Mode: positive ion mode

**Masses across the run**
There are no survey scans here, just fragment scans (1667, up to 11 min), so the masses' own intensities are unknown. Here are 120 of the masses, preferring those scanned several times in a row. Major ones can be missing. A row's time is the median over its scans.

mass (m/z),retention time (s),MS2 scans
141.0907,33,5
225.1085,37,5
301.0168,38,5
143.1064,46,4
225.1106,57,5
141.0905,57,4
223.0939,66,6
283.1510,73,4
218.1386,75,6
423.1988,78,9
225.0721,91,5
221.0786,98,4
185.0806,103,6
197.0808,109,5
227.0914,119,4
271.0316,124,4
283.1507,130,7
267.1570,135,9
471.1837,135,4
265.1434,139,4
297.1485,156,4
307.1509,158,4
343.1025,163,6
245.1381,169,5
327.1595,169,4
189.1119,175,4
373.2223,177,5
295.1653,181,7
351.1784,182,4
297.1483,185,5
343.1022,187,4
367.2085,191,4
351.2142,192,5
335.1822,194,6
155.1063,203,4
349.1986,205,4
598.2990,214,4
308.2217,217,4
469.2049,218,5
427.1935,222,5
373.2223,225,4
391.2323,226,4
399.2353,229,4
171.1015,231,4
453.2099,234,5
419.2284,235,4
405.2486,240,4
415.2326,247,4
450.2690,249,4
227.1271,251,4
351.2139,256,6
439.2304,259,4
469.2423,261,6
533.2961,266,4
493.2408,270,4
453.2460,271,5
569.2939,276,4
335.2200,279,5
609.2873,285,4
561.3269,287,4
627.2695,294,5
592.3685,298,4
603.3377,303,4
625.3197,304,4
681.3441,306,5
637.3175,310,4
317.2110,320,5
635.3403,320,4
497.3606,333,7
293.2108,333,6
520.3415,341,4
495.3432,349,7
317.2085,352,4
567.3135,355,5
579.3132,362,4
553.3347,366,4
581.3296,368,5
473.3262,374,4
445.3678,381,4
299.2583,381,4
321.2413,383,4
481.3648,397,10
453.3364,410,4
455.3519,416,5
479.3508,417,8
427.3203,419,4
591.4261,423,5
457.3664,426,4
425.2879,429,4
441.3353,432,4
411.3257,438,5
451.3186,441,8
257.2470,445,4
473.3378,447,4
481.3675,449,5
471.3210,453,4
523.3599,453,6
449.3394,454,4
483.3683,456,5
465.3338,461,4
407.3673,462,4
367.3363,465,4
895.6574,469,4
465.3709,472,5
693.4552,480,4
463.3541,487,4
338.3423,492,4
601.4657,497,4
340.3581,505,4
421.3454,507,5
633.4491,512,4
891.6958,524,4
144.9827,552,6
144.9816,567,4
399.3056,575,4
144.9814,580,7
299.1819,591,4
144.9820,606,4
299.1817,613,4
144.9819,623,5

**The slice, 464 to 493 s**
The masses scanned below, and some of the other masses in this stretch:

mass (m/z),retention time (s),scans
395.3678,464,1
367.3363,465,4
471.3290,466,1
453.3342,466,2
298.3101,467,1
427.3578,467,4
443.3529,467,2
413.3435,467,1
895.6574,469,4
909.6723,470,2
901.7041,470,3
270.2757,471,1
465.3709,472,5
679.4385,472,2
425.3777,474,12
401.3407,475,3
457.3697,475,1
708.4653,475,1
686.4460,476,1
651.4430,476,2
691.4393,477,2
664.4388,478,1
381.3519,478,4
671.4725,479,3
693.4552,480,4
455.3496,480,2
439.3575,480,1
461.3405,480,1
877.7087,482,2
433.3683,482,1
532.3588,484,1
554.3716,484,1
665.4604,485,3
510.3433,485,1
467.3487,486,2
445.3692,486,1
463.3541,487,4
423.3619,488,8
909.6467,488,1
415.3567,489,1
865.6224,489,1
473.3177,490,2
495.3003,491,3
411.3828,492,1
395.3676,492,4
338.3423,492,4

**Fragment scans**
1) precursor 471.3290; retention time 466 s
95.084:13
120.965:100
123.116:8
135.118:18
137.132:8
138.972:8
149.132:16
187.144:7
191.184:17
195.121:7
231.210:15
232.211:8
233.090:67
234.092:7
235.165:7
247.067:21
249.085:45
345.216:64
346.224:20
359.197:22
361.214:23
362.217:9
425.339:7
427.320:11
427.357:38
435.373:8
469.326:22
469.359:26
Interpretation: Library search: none. No formula scored well. By mass alone: 149.132 C11H17+, 137.132 C10H17+.

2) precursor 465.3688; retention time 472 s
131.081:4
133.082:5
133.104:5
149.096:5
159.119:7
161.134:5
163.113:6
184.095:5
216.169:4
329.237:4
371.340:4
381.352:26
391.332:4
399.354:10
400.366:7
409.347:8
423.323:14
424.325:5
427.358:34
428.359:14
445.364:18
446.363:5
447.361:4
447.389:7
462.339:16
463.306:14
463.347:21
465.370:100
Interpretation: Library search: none. No formula scored well. Neutral losses: C3H6 to 423.323. By mass alone: 149.096 C10H13O+, 131.081 C5H11N2O2+.

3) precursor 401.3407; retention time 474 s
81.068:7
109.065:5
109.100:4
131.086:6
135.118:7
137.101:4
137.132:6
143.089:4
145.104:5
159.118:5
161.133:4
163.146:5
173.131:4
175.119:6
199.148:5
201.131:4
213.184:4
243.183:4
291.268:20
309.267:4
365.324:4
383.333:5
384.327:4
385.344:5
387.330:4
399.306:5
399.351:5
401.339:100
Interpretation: Ion formula C27H45O2+; adduct and structure open.

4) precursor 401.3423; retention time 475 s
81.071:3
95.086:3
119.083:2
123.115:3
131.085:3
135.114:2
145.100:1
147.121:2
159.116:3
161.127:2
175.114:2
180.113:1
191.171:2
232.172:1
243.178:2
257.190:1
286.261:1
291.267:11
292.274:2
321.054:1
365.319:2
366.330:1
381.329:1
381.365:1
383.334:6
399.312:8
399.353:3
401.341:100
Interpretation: Ion formula C27H45O2+; adduct and structure open.

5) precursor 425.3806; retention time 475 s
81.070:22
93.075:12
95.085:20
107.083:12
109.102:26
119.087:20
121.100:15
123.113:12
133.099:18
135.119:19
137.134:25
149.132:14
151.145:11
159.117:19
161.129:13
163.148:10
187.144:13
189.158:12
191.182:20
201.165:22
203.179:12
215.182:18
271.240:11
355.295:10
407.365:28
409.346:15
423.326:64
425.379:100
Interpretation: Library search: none. No formula scored well. By mass alone: 163.148 C12H19+, 159.117 C12H15+, 149.132 C11H17+, 109.102 C8H13+, 95.085 C7H11+, 81.070 C6H9+.

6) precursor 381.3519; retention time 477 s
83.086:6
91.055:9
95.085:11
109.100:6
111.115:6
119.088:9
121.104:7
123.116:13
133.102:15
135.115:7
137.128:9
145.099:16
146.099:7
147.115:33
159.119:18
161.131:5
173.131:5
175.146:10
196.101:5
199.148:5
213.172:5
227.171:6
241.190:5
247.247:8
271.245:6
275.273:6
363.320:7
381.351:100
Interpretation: Best ion formula, uncertain: C28H45+.

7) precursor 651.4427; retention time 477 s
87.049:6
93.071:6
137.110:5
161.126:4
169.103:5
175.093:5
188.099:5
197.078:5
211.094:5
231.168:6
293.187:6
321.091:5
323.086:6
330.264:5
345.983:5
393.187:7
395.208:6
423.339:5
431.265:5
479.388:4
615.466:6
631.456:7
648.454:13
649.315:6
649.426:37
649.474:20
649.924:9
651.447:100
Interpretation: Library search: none. No formula scored well. Neutral losses: HCl to 615.466.

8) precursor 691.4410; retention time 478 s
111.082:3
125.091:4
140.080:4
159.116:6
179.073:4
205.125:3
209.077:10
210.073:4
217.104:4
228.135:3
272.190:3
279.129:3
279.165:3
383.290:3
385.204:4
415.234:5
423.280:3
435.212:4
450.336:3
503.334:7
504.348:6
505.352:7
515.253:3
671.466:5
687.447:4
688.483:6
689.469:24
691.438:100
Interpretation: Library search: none. No formula scored well. By mass alone: 159.116 C12H15+.

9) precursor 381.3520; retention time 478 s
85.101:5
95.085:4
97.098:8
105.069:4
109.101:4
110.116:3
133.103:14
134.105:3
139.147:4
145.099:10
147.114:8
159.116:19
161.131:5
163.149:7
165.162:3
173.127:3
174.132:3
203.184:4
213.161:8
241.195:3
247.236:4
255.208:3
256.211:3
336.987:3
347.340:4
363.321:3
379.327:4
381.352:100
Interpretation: Best ion formula, uncertain: C28H45+.

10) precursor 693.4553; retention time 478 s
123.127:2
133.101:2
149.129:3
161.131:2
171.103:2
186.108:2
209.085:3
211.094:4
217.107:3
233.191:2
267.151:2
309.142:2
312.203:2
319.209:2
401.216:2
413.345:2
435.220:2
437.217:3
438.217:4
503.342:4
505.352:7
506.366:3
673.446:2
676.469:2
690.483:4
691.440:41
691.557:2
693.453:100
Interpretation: Ion formula C37H66NaO10+; adduct and structure open. A better scan would help confirm this.

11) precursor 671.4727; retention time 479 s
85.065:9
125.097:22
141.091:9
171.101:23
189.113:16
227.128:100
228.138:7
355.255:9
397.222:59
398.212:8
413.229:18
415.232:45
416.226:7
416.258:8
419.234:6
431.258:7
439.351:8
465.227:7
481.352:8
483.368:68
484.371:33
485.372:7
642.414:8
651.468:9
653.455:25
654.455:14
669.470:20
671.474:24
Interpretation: Best ion formula, uncertain: C37H67O10+.
Annotated peaks: 671.474 = precursor | 483.368 = C28H51O6+ loss of C9H16O4 | 481.352 = C28H49O6+ loss of C9H18O4 | 415.232 = C21H35O8+ | 397.222 = C21H33O7+ | 227.128 = C12H19O4+ | 171.101 = C9H15O3+ | 141.091 = C8H13O2+ | 125.097 = C8H13O+ | 85.065 = C5H9O+

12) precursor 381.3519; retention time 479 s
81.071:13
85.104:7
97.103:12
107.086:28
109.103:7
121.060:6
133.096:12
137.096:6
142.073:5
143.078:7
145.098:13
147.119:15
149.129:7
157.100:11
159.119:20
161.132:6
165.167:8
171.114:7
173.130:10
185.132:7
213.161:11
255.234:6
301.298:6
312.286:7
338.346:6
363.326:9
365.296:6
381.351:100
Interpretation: Best ion formula, uncertain: C28H45+.

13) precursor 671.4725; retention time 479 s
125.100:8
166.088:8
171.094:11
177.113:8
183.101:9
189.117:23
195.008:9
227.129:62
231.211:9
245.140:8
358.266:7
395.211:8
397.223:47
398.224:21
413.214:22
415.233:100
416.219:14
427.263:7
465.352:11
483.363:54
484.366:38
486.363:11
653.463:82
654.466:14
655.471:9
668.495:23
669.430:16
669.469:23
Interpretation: Ion formula C37H67O10+; adduct and structure open. A better scan would help confirm this.

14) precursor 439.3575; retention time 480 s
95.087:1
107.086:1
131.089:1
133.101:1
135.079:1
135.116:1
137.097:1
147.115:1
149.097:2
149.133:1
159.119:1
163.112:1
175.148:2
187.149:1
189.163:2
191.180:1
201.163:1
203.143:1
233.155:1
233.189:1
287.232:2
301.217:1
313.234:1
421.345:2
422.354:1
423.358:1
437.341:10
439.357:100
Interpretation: Ion formula C30H47O2+; adduct and structure open.

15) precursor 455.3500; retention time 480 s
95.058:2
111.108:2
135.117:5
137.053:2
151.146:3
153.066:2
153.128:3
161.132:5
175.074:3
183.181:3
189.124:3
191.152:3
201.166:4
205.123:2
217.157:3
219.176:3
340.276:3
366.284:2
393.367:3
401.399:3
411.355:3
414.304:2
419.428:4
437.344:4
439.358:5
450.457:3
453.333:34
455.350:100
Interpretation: Ion formula C30H47O3+; adduct and structure open. A better scan would help confirm this.

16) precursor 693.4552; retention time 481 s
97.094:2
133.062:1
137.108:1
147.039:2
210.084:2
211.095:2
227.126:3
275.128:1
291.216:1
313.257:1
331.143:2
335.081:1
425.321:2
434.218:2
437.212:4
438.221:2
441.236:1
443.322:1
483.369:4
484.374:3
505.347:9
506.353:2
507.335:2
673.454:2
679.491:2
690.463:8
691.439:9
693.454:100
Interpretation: Ion formula C37H66NaO10+; adduct and structure open. A better scan would help confirm this.

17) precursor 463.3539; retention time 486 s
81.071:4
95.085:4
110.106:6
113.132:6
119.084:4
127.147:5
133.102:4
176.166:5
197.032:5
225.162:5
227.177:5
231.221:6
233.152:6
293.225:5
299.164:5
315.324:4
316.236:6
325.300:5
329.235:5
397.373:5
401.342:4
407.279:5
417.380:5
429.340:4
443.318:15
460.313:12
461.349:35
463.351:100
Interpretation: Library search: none. No formula scored well. By mass alone: 133.102 C10H13+, 127.147 C9H19+, 113.132 C8H17+, 95.085 C7H11+.

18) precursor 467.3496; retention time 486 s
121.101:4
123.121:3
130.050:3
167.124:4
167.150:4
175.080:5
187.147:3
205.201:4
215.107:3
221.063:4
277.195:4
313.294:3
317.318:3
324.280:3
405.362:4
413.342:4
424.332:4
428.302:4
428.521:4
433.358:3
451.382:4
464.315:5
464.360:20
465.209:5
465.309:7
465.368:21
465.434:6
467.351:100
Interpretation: Ion formula C29H48NaO3+; adduct and structure open. Another ion of the same compound would help confirm this.

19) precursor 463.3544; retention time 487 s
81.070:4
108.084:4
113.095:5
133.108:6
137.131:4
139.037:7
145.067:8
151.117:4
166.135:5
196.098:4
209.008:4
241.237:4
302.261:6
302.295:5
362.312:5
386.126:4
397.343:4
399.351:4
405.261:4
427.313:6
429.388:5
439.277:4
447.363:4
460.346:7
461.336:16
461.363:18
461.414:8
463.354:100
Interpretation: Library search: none. No formula scored well. By mass alone: 81.070 C6H9+.

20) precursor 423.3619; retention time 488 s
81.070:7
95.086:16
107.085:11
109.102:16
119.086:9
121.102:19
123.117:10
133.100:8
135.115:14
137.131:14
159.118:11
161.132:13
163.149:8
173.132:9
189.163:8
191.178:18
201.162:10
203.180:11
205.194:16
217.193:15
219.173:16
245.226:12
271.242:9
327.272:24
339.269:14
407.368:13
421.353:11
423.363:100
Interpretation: Ion C30H47O+, likely [M+H]+ of C30H46O; structure open.

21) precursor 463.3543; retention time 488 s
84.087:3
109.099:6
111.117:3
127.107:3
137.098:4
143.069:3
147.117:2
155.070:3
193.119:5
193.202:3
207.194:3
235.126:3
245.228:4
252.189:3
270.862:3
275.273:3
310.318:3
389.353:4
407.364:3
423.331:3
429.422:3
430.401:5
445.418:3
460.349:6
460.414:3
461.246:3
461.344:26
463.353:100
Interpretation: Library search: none. No formula scored well. Neutral losses: C2H2O3 to 389.353. By mass alone: 155.070 C8H11O3+, 111.117 C8H15+.

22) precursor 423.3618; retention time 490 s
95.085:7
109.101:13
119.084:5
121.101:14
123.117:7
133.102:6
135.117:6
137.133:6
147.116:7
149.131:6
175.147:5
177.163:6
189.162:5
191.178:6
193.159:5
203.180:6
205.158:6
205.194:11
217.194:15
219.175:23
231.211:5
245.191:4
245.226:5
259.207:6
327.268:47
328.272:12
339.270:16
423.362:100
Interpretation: Ion C30H47O+, likely [M+H]+ of C30H46O; structure open.
Annotated peaks: 423.362 = precursor | 327.268 = C23H35O+ loss of C7H12 | 245.226 = C18H29+ loss of C12H18O | 245.191 = C17H25O+ loss of C13H22 | 231.211 = C17H27+ loss of C13H20O | 219.175 = C15H23O+ | 217.194 = C16H25+ | 205.194 = C15H25+ | 205.158 = C14H21O+ | 193.159 = C13H21O+ | 191.178 = C14H23+ | 177.163 = C13H21+ | 175.147 = C13H19+ | 147.116 = C11H15+ | 137.133 = C10H17+ | 135.117 = C10H15+ | 133.102 = C10H13+ | 123.117 = C9H15+ | 121.101 = C9H13+ | 109.101 = C8H13+ | 95.085 = C7H11+

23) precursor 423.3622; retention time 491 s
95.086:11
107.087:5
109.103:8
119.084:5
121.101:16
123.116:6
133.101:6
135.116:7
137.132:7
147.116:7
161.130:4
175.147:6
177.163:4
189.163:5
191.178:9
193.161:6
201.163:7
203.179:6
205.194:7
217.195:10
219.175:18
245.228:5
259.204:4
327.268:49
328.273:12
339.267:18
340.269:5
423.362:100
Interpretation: Ion C30H47O+, likely [M+H]+ of C30H46O; structure open.
Annotated peaks: 423.362 = precursor | 339.267 = C24H35O+ loss of C6H12 | 327.268 = C23H35O+ loss of C7H12 | 259.204 = C18H27O+ loss of C12H20 | 219.175 = C15H23O+ | 217.195 = C16H25+ | 205.194 = C15H25+ | 203.179 = C15H23+ | 201.163 = C15H21+ | 189.163 = C14H21+ | 177.163 = C13H21+ | 175.147 = C13H19+ | 147.116 = C11H15+ | 137.132 = C10H17+ | 135.116 = C10H15+ | 133.101 = C10H13+ | 123.116 = C9H15+ | 121.101 = C9H13+ | 95.086 = C7H11+

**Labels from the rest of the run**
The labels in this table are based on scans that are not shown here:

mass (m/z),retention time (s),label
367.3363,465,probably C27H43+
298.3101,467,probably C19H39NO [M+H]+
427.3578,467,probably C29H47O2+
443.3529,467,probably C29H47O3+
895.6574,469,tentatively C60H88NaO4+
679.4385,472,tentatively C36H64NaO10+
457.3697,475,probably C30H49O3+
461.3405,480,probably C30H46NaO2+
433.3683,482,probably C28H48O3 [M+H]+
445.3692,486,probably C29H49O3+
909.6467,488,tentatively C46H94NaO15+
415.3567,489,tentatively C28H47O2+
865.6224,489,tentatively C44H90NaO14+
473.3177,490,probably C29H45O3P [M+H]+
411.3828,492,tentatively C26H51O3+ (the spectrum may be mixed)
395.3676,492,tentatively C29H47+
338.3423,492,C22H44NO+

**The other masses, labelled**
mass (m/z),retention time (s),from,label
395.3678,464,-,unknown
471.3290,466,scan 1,unknown
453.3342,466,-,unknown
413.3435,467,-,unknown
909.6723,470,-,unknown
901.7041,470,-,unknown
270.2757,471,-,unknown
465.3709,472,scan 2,unknown
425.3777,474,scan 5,unknown
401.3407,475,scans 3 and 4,probably C27H45O2+
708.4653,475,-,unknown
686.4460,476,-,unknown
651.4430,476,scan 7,unknown
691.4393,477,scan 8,unknown
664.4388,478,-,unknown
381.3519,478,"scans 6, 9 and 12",tentatively C28H45+
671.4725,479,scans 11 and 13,tentatively C37H67O10+
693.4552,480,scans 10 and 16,probably C37H66NaO10+
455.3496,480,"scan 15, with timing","probably C30H47O3+, though it may just be [M+Na]+ of the molecule that gives 433.3683 (C28H48O3)"
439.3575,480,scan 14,probably C30H47O2+
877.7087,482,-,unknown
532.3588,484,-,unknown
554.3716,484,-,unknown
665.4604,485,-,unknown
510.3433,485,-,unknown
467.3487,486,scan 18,probably C29H48NaO3+
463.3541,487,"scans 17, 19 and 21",unknown
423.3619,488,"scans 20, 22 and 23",probably C30H46O [M+H]+
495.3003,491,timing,probably [M+Na]+ of the molecule that gives 473.3177 (C29H45O3P)

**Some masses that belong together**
- At 490 s, 2 masses probably come from one molecule, C29H45O3P: 473.3177 [M+H]+ and 495.3003 [M+Na]+.